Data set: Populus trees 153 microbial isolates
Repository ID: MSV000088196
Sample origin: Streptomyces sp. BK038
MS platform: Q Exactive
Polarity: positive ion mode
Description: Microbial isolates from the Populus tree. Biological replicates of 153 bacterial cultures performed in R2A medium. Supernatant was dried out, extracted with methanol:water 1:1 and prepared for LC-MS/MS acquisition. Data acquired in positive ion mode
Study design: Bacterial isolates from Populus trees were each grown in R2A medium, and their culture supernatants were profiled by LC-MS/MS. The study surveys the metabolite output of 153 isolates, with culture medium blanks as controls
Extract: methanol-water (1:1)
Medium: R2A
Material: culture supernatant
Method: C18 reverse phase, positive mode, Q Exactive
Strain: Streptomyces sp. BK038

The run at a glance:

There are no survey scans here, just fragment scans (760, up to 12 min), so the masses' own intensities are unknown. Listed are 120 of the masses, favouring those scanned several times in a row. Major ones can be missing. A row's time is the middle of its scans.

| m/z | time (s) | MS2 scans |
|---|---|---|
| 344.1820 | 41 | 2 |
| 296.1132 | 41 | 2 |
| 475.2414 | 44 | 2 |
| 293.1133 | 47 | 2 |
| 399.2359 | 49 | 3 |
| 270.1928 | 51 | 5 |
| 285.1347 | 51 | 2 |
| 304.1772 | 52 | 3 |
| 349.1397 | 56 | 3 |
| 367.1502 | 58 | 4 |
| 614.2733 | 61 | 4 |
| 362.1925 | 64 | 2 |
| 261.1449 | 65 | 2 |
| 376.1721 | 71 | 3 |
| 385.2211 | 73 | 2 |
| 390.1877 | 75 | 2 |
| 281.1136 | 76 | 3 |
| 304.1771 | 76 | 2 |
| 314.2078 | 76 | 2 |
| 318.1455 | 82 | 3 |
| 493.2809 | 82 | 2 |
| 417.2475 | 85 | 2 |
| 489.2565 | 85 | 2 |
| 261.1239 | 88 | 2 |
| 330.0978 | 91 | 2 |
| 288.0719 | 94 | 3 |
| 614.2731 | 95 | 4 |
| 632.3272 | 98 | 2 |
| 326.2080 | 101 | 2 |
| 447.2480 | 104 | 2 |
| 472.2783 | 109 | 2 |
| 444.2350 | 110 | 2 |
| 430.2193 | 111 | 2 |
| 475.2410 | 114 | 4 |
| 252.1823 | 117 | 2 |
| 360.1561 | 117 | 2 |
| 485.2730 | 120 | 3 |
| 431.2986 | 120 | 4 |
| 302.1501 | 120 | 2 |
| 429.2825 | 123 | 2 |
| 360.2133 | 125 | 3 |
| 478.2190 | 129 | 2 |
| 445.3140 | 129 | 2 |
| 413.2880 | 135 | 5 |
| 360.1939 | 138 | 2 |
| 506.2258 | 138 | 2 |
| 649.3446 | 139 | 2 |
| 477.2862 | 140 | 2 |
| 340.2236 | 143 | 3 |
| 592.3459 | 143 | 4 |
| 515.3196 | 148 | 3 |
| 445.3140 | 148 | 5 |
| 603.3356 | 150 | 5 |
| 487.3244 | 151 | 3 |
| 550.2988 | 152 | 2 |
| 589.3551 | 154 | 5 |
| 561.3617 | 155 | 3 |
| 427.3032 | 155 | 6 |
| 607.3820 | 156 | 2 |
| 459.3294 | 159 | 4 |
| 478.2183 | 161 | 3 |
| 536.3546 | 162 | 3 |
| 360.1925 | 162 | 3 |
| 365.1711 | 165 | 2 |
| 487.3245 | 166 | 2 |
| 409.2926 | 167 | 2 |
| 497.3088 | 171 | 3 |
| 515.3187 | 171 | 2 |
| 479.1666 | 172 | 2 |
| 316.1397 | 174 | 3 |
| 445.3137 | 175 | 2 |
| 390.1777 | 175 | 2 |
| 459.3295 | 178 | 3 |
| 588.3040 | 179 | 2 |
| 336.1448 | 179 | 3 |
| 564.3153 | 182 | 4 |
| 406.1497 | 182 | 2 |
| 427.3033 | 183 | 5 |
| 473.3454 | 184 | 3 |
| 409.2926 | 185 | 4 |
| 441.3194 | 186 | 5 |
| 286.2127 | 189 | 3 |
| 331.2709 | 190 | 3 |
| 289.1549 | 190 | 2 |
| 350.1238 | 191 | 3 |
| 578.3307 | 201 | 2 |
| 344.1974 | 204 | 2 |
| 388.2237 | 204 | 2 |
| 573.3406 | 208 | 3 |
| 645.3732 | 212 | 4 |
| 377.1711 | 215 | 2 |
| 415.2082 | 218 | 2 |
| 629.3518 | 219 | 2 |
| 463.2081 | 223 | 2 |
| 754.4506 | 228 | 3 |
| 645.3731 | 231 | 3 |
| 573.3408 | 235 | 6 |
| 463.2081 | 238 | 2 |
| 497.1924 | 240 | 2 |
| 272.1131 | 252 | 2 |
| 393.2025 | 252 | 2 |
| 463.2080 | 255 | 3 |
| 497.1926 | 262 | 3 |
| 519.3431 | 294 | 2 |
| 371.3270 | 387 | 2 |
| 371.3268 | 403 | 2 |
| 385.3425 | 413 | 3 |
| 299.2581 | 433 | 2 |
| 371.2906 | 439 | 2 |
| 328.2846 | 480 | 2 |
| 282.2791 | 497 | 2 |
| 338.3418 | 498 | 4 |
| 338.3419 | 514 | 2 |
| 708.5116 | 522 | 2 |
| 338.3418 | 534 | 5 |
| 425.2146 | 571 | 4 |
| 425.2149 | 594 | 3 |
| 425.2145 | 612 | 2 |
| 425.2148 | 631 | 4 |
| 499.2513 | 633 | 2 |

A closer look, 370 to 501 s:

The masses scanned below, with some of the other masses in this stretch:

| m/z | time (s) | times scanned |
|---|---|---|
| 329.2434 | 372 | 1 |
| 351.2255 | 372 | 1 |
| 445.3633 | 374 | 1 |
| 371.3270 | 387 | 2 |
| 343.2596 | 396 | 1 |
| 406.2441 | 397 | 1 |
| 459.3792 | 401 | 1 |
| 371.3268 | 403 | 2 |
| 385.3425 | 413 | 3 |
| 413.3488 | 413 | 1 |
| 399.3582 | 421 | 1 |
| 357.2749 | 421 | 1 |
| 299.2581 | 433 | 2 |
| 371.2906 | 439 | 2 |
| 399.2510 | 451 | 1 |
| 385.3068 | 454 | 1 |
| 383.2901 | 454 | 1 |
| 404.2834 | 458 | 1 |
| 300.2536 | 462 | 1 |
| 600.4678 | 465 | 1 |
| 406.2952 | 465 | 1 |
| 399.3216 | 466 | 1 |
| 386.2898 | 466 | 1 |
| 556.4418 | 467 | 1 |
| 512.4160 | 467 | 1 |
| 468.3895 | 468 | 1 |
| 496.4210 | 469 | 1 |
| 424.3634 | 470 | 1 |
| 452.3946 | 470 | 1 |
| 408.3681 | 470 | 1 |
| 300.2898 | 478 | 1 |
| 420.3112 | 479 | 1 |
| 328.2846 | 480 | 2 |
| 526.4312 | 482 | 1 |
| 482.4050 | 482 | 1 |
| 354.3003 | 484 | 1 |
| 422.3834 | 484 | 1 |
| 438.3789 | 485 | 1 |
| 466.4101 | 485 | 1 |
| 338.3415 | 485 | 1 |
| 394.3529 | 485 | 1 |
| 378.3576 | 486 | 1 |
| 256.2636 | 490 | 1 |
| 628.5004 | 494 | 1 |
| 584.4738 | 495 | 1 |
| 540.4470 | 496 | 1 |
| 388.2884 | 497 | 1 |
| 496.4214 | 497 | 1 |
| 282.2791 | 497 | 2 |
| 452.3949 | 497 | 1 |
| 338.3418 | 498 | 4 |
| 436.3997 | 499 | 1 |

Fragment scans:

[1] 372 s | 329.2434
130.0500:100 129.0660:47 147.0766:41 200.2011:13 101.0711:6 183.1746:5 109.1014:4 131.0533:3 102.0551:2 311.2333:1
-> C17H32N2O4, [M+H]+, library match (level 2). SMILES CCCCCCCCCCCC(=O)NC(CCC(N)=O)C(=O)O Chain isomers are possible.
Peak assignments:
- 101.0711 C4H9N2O+
- 102.0551 C4H8NO2+
- 109.1014 C8H13+
- 129.0660 C5H9N2O2+
- 130.0500 C5H8NO3+
- 147.0766 C5H11N2O3+
- 183.1746 C12H23O+
- 200.2011 C12H26NO+
- 311.2333 C17H31N2O3+

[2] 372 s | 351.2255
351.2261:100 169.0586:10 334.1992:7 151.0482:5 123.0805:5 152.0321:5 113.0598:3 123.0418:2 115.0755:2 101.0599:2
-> Elutes with scan 1, and together they fit one molecule, C17H32N2O4, as [M+H]+ there and [M+Na]+ here. That would make the ion C17H32N2NaO4+.
Possible structures for C17H32N2O4 [M+Na]+ (probability):
- 5-amino-2-(dodecanoylamino)-5-oxopentanoic acid, CCCCCCCCCCCC(=O)NC(CCC(N)=O)C(=O)O (16%)
- something else (84%)
Peak assignments:
- 101.0599 C5H9O2+
- 113.0598 C6H9O2+
- 115.0755 C6H11O2+
- 123.0418 C5H8NaO2+
- 123.0805 C8H11O+
- 151.0482 C5H8N2NaO2+
- 152.0321 C5H7NNaO3+
- 169.0586 C5H10N2NaO3+
- 334.1992 C17H29NNaO4+
- 351.2261 precursor

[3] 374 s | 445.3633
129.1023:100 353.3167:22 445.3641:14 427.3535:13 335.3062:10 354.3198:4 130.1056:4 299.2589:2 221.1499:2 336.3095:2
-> Formula only (level 4): C24H48N2O5, [M+H]+.
Peak assignments:
- 335.3062 C21H39N2O+
- 353.3167 C21H41N2O2+
- 427.3535 C24H47N2O4+
- 445.3641 precursor

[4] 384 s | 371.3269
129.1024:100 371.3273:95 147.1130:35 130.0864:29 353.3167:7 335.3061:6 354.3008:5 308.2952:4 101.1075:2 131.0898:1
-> Ion formula C21H43N2O3+; adduct and structure open. (p = 1.00). Likely class: Carboxylic acids and derivatives.
Peak assignments:
- 130.0864 C6H12NO2+
- 147.1130 C6H15N2O2+
- 308.2952 C20H38NO+
- 335.3061 C21H39N2O+
- 353.3167 C21H41N2O2+
- 354.3008 C21H40NO3+
- 371.3273 precursor

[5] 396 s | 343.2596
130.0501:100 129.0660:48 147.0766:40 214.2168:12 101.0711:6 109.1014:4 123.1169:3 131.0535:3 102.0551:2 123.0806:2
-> Likely formula C18H34N2O4 ([M+H]+, ion C18H35N2O4+). (p = 0.99). Likely class: Carboxylic acids and derivatives.
Peak assignments:
- 101.0711 C4H9N2O+
- 109.1014 C8H13+
- 129.0660 C5H9N2O2+
- 130.0501 C5H8NO3+
- 147.0766 C5H11N2O3+
- 214.2168 C13H28NO+

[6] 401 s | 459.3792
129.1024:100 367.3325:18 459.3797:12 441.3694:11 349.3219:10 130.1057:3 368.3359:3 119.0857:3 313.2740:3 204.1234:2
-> Likely formula C25H50N2O5 ([M+H]+, ion C25H51N2O5+). (p = 0.99). Likely class: Carboxylic acids and derivatives.
Possible structures for C25H50N2O5 [M+H]+ (probability):
- CCCCCCCCCCCCCCCC(=O)NC(CCCCN)C(=O)OCC(O)CO (in silico) (11%)
- something else (89%)
Peak assignments:
- 349.3219 C22H41N2O+
- 367.3325 C22H43N2O2+
- 441.3694 C25H49N2O4+
- 459.3797 precursor

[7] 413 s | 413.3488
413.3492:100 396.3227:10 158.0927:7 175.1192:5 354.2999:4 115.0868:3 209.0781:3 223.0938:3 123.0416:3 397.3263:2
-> Likely formula C22H44N4O3 ([M+H]+, ion C22H45N4O3+). (p = 0.98). Likely class: Carboxylic acids and derivatives.
Possible structures for C22H44N4O3 [M+H]+ (probability):
- C16:0 N-Acyl Arginine, CCCCCCCCCCCCCCCC(=O)NC(CCCN=C(N)N)C(=O)O (16%)
- something else (84%)
Peak assignments:
- 115.0868 C5H11N2O+
- 158.0927 C6H12N3O2+
- 175.1192 C6H15N4O2+
- 354.2999 C21H40NO3+
- 396.3227 C22H42N3O3+
- 413.3492 precursor

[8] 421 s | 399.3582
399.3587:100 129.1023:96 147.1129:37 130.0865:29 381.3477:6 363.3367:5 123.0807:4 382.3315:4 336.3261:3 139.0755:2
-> Likely formula C23H46N2O3 ([M+H]+, ion C23H47N2O3+). (p = 0.99).
Peak assignments:
- 123.0807 C8H11O+
- 130.0865 C6H12NO2+
- 147.1129 C6H15N2O2+
- 363.3367 C23H43N2O+
- 381.3477 C23H45N2O2+
- 399.3587 precursor

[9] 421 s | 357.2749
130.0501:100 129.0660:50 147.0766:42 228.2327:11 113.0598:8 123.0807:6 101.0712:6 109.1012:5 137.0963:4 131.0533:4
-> [M+H]+ of C19H36N2O4; a weak lead is Gln-C14:0, CCCCCCCCCCCCCC(=O)NC(CCC(N)=O)C(=O)O or something close to it. (p = 0.59). Likely class: Carboxylic acids and derivatives.
Peak assignments:
- 101.0712 C4H9N2O+
- 109.1012 C8H13+
- 113.0598 C6H9O2+
- 123.0807 C8H11O+
- 129.0660 C5H9N2O2+
- 130.0501 C5H8NO3+
- 137.0963 C9H13O+
- 147.0766 C5H11N2O3+
- 228.2327 C14H30NO+

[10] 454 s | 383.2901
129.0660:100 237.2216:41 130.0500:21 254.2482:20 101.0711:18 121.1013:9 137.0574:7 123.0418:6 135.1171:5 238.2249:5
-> Probably FA 16:1 amide of glutamine, C21H38N2O4, as [M+H]+. (p = 0.73).
Peak assignments:
- 101.0711 C4H9N2O+
- 121.1013 C9H13+
- 129.0660 C5H9N2O2+
- 130.0500 C5H8NO3+
- 135.1171 C10H15+
- 237.2216 C16H29O+
- 254.2482 C16H32NO+

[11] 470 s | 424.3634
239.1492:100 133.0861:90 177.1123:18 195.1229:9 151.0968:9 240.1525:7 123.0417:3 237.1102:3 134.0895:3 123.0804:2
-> [M+NH4]+ of C22H46O6; probably Laureth-5, CCCCCCCCCCCCOCCOCCOCCOCCOCCO or a near isomer. (p = 0.79). Likely class: Organooxygen compounds.
Possible structures for C22H46O6 [M+NH4]+ (probability):
- Laureth-5, CCCCCCCCCCCCOCCOCCOCCOCCOCCO (44%)
- CCCCCCCCCCC(C)OCCOCCOCCOCCOCCO (17%)
- CCCCCCCCCC(CC)OCCOCCOCCOCCOCCO (4%)
- CCCCCCCC(CCCC)OCCOCCOCCOCCOCCO (3%)
- something else (32%)
Peak assignments:
- 151.0968 C6H15O4+
- 195.1229 C8H19O5+
- 239.1492 C10H23O6+

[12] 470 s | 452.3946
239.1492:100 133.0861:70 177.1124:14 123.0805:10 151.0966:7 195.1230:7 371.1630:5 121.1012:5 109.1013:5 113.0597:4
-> Likely formula C24H50O6 ([M+NH4]+, ion C24H54NO6+). (p = 0.73). Likely class: Organooxygen compounds.
Peak assignments:
- 109.1013 C8H13+
- 113.0597 C6H9O2+
- 121.1012 C9H13+
- 123.0805 C8H11O+
- 151.0966 C6H15O4+
- 195.1230 C8H19O5+
- 239.1492 C10H23O6+

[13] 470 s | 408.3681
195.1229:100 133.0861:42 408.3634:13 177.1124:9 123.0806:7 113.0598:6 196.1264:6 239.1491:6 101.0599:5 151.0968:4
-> [M+NH4]+ of C22H46O5; a weak lead is 2-[2-[2-(2-tetradecoxyethoxy)ethoxy]ethoxy]ethanol, CCCCCCCCCCCCCCOCCOCCOCCOCCO or something close to it. (p = 0.69).
Peak assignments:
- 101.0599 C5H9O2+
- 113.0598 C6H9O2+
- 123.0806 C8H11O+
- 151.0968 C6H15O4+
- 195.1229 C8H19O5+

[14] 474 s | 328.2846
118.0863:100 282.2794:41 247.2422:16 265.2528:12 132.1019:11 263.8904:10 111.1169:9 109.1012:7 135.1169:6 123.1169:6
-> [M+H]+ of C19H37NO3; probably Val-C14:0, CCCCCCCCCCCCCC(=O)NC(C(=O)O)C(C)C or a near isomer. (p = 0.70). Likely class: Carboxylic acids and derivatives.
Peak assignments:
- 109.1012 C8H13+
- 111.1169 C8H15+
- 118.0863 C5H12NO2+
- 123.1169 C9H15+
- 132.1019 C6H14NO2+
- 135.1169 C10H15+
- 247.2422 C18H31+
- 265.2528 C18H33O+
- 282.2794 C18H36NO+

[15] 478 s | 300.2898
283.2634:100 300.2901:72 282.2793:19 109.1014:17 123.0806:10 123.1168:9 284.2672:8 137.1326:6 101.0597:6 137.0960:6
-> Likely formula C18H37NO2 ([M+H]+, ion C18H38NO2+). (p = 0.85).
Possible structures for C18H37NO2 [M+H]+ (probability):
- Palmitoylethanolamide, CCCCCCCCCCCCCCCC(=O)NCCO (16%)
- something else (84%)
Peak assignments:
- 101.0597 C5H9O2+
- 109.1014 C8H13+
- 123.0806 C8H11O+
- 123.1168 C9H15+
- 137.0960 C9H13O+
- 137.1326 C10H17+
- 282.2793 C18H36NO+
- 283.2634 C18H35O2+
- 300.2901 precursor

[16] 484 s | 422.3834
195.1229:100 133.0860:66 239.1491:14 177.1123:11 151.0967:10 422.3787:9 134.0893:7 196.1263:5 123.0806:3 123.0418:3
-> Likely formula C23H48O5 ([M+NH4]+, ion C23H52NO5+). (p = 0.85). Likely class: Organooxygen compounds.
Possible structures for C23H48O5 [M+NH4]+ (probability):
- 2-[2-[2-(2-pentadecoxyethoxy)ethoxy]ethoxy]ethanol, CCCCCCCCCCCCCCCOCCOCCOCCOCCO (48%)
- something else (52%)
Peak assignments:
- 151.0967 C6H15O4+
- 195.1229 C8H19O5+

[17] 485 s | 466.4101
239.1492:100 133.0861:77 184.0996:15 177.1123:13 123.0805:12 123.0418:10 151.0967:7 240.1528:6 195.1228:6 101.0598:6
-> Best ion formula, uncertain: C25H56NO6+. (p = 0.57).
Possible structures for C25H52O6 [M+NH4]+ (probability):
- CCCCCCCCCCCCCCCOCCOCCOCCOCCOCCO (22%)
- CCCCCCCCCCCCCC(C)OCCOCCOCCOCCOCCO (in silico) (3%)
- something else (75%)
Peak assignments:
- 101.0598 C5H9O2+
- 123.0805 C8H11O+
- 151.0967 C6H15O4+
- 195.1228 C8H19O5+
- 239.1492 C10H23O6+

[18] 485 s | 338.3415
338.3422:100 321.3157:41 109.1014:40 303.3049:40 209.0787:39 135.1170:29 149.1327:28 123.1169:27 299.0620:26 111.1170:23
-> A weak lead: FA 22:1 amide, C22H43NO, [M+H]+. (p = 0.57).
Peak assignments:
- 109.1014 C8H13+
- 111.1170 C8H15+
- 123.1169 C9H15+
- 135.1170 C10H15+
- 149.1327 C11H17+
- 303.3049 C22H39+
- 321.3157 C22H41O+
- 338.3422 precursor

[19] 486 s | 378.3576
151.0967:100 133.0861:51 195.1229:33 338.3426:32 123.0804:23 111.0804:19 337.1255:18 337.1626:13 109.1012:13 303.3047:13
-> [M+NH4]+ of C21H44O4; a weak lead is 2-[2-(2-pentadecoxyethoxy)ethoxy]ethanol, CCCCCCCCCCCCCCCOCCOCCOCCO or something close to it. (p = 0.53).
Peak assignments:
- 109.1012 C8H13+
- 111.0804 C7H11O+
- 123.0804 C8H11O+
- 151.0967 C6H15O4+

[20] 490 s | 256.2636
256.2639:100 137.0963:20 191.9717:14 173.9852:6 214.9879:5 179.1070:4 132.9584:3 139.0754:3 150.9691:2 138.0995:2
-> Best ion formula, uncertain: C16H34NO+. Possibly formed in the source.

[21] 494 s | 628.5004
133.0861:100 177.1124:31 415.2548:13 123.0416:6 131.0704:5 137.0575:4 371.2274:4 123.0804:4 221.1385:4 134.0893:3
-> [M+NH4]+ of C32H66O10; a weak lead is CCCCCCCCCCCCCCOCCOCCOCCOCCOCCOCCOCCOCCOCCO or something close to it. (p = 0.51). Likely class: Organooxygen compounds.
Peak assignments:
- 131.0704 C6H11O3+
- 133.0861 C6H13O3+
- 177.1124 C8H17O4+
- 415.2548 C18H39O10+

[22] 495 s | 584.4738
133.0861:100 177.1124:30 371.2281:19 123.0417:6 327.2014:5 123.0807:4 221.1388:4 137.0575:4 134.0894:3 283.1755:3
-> Best ion formula, uncertain: C30H66NO9+. (p = 0.66). Likely class: Organooxygen compounds.
Possible structures for C30H62O9 [M+NH4]+ (probability):
- CCCCCCCCCCCCCCOCCOCCOCCOCCOCCOCCOCCOCCO (47%)
- something else (53%)
Peak assignments:
- 123.0807 C8H11O+
- 133.0861 C6H13O3+
- 177.1124 C8H17O4+
- 221.1388 C10H21O5+
- 327.2014 C14H31O8+
- 371.2281 C16H35O9+

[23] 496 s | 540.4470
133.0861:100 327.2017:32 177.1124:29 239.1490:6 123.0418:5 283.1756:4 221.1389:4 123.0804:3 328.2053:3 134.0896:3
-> [M+NH4]+ of C28H58O8; a weak lead is CCCCCCCCCCCCCCOCCOCCOCCOCCOCCOCCOCCO or something close to it. (p = 0.51). Likely class: Organooxygen compounds.
Peak assignments:
- 239.1490 C10H23O6+
- 283.1756 C12H27O7+
- 327.2017 C14H31O8+

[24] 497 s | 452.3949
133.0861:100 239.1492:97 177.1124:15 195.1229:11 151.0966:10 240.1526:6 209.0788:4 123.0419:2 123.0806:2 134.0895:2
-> Likely formula C24H50O6 ([M+NH4]+, ion C24H54NO6+). (p = 0.75). Likely class: Organooxygen compounds.
Peak assignments:
- 151.0966 C6H15O4+
- 195.1229 C8H19O5+
- 239.1492 C10H23O6+

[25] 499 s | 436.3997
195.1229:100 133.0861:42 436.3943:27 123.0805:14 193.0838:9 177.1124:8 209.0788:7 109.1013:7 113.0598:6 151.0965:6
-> [M+NH4]+ of C24H50O5; a weak lead is 2-[2-[2-(2-hexadecoxyethoxy)ethoxy]ethoxy]ethanol, CCCCCCCCCCCCCCCCOCCOCCOCCOCCO or something close to it. (p = 0.67). Likely class: Organooxygen compounds.
Peak assignments:
- 109.1013 C8H13+
- 113.0598 C6H9O2+
- 123.0805 C8H11O+
- 151.0965 C6H15O4+
- 195.1229 C8H19O5+

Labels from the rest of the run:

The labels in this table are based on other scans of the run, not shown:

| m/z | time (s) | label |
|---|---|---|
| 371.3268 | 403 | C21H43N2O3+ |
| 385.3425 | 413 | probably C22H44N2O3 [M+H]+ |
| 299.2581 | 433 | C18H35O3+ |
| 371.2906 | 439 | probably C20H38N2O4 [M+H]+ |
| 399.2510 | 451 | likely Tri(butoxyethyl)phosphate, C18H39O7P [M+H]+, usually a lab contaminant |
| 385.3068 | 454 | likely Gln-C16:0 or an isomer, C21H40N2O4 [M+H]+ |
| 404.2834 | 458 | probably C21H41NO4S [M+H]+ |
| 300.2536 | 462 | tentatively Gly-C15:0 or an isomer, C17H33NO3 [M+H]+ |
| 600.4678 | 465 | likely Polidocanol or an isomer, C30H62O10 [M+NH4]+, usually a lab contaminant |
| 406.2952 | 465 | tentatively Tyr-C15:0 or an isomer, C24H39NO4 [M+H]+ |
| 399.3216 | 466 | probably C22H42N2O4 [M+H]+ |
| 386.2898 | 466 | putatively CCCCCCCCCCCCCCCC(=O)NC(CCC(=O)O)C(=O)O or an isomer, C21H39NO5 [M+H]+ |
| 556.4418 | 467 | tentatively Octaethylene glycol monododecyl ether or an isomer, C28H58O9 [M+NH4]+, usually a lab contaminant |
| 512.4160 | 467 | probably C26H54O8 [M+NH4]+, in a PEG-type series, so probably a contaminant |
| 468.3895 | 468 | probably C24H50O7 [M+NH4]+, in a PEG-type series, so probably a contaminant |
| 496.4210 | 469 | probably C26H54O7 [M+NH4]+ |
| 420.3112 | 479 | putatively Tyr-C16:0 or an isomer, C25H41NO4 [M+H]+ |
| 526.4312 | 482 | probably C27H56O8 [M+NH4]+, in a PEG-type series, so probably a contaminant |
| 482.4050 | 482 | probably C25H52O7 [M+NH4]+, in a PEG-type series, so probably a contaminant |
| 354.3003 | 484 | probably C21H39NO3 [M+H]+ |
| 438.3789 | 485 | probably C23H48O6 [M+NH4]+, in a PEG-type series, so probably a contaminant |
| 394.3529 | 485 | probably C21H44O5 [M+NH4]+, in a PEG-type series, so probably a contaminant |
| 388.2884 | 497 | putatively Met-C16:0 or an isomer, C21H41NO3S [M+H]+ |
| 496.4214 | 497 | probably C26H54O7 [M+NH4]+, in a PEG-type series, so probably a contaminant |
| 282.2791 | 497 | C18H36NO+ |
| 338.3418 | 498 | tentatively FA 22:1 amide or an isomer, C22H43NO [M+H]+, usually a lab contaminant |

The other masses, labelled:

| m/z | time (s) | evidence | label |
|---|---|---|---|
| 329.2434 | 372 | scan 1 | putatively CCCCCCCCCCCC(=O)NC(CCC(N)=O)C(=O)O or an isomer, C17H32N2O4 [M+H]+ |
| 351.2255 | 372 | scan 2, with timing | probably [M+Na]+ of the molecule that gives 329.2434 (putatively CCCCCCCCCCCC(=O)NC(CCC(N)=O)C(=O)O or an isomer) |
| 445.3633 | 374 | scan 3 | probably C24H48N2O5 [M+H]+ |
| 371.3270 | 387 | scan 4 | C21H43N2O3+ |
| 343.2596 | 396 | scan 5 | probably C18H34N2O4 [M+H]+ |
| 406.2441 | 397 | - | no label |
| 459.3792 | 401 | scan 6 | probably C25H50N2O5 [M+H]+ |
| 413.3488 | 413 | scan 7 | probably C22H44N4O3 [M+H]+ |
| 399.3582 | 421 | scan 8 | probably C23H46N2O3 [M+H]+ |
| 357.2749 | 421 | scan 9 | tentatively Gln-C14:0 or an isomer, C19H36N2O4 [M+H]+ |
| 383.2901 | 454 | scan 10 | likely FA 16:1 amide of glutamine, C21H38N2O4 [M+H]+ |
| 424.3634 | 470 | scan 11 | likely Laureth-5 or an isomer, C22H46O6 [M+NH4]+, usually a lab contaminant |
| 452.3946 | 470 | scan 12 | probably C24H50O6 [M+NH4]+ |
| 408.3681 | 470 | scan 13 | tentatively 2-[2-[2-(2-tetradecoxyethoxy)ethoxy]ethoxy]ethanol or an isomer, C22H46O5 [M+NH4]+, usually a lab contaminant |
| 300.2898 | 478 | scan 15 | probably C18H37NO2 [M+H]+ |
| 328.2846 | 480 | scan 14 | likely Val-C14:0 or an isomer, C19H37NO3 [M+H]+ |
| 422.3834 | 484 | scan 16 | probably C23H48O5 [M+NH4]+ |
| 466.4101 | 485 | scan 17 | tentatively C25H56NO6+ |
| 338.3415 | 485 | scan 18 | tentatively FA 22:1 amide, C22H43NO [M+H]+, usually a lab contaminant |
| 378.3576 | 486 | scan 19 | tentatively 2-[2-(2-pentadecoxyethoxy)ethoxy]ethanol or an isomer, C21H44O4 [M+NH4]+, usually a lab contaminant |
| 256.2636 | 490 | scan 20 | tentatively C16H34NO+ |
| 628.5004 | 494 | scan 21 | tentatively CCCCCCCCCCCCCCOCCOCCOCCOCCOCCOCCOCCOCCOCCO or an isomer, C32H66O10 [M+NH4]+, usually a lab contaminant |
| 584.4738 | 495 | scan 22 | tentatively C30H66NO9+, in a PEG-type series, so probably a contaminant |
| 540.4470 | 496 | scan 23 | tentatively CCCCCCCCCCCCCCOCCOCCOCCOCCOCCOCCOCCO or an isomer, C28H58O8 [M+NH4]+, usually a lab contaminant |
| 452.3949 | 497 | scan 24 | probably C24H50O6 [M+NH4]+, in a PEG-type series, so probably a contaminant |
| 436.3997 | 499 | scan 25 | tentatively 2-[2-[2-(2-hexadecoxyethoxy)ethoxy]ethoxy]ethanol or an isomer, C24H50O5 [M+NH4]+, usually a lab contaminant |

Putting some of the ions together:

- At 372 s, 2 masses probably come from one molecule, putatively CCCCCCCCCCCC(=O)NC(CCC(N)=O)C(=O)O or an isomer (C17H32N2O4): 329.2434 [M+H]+ and 351.2255 [M+Na]+.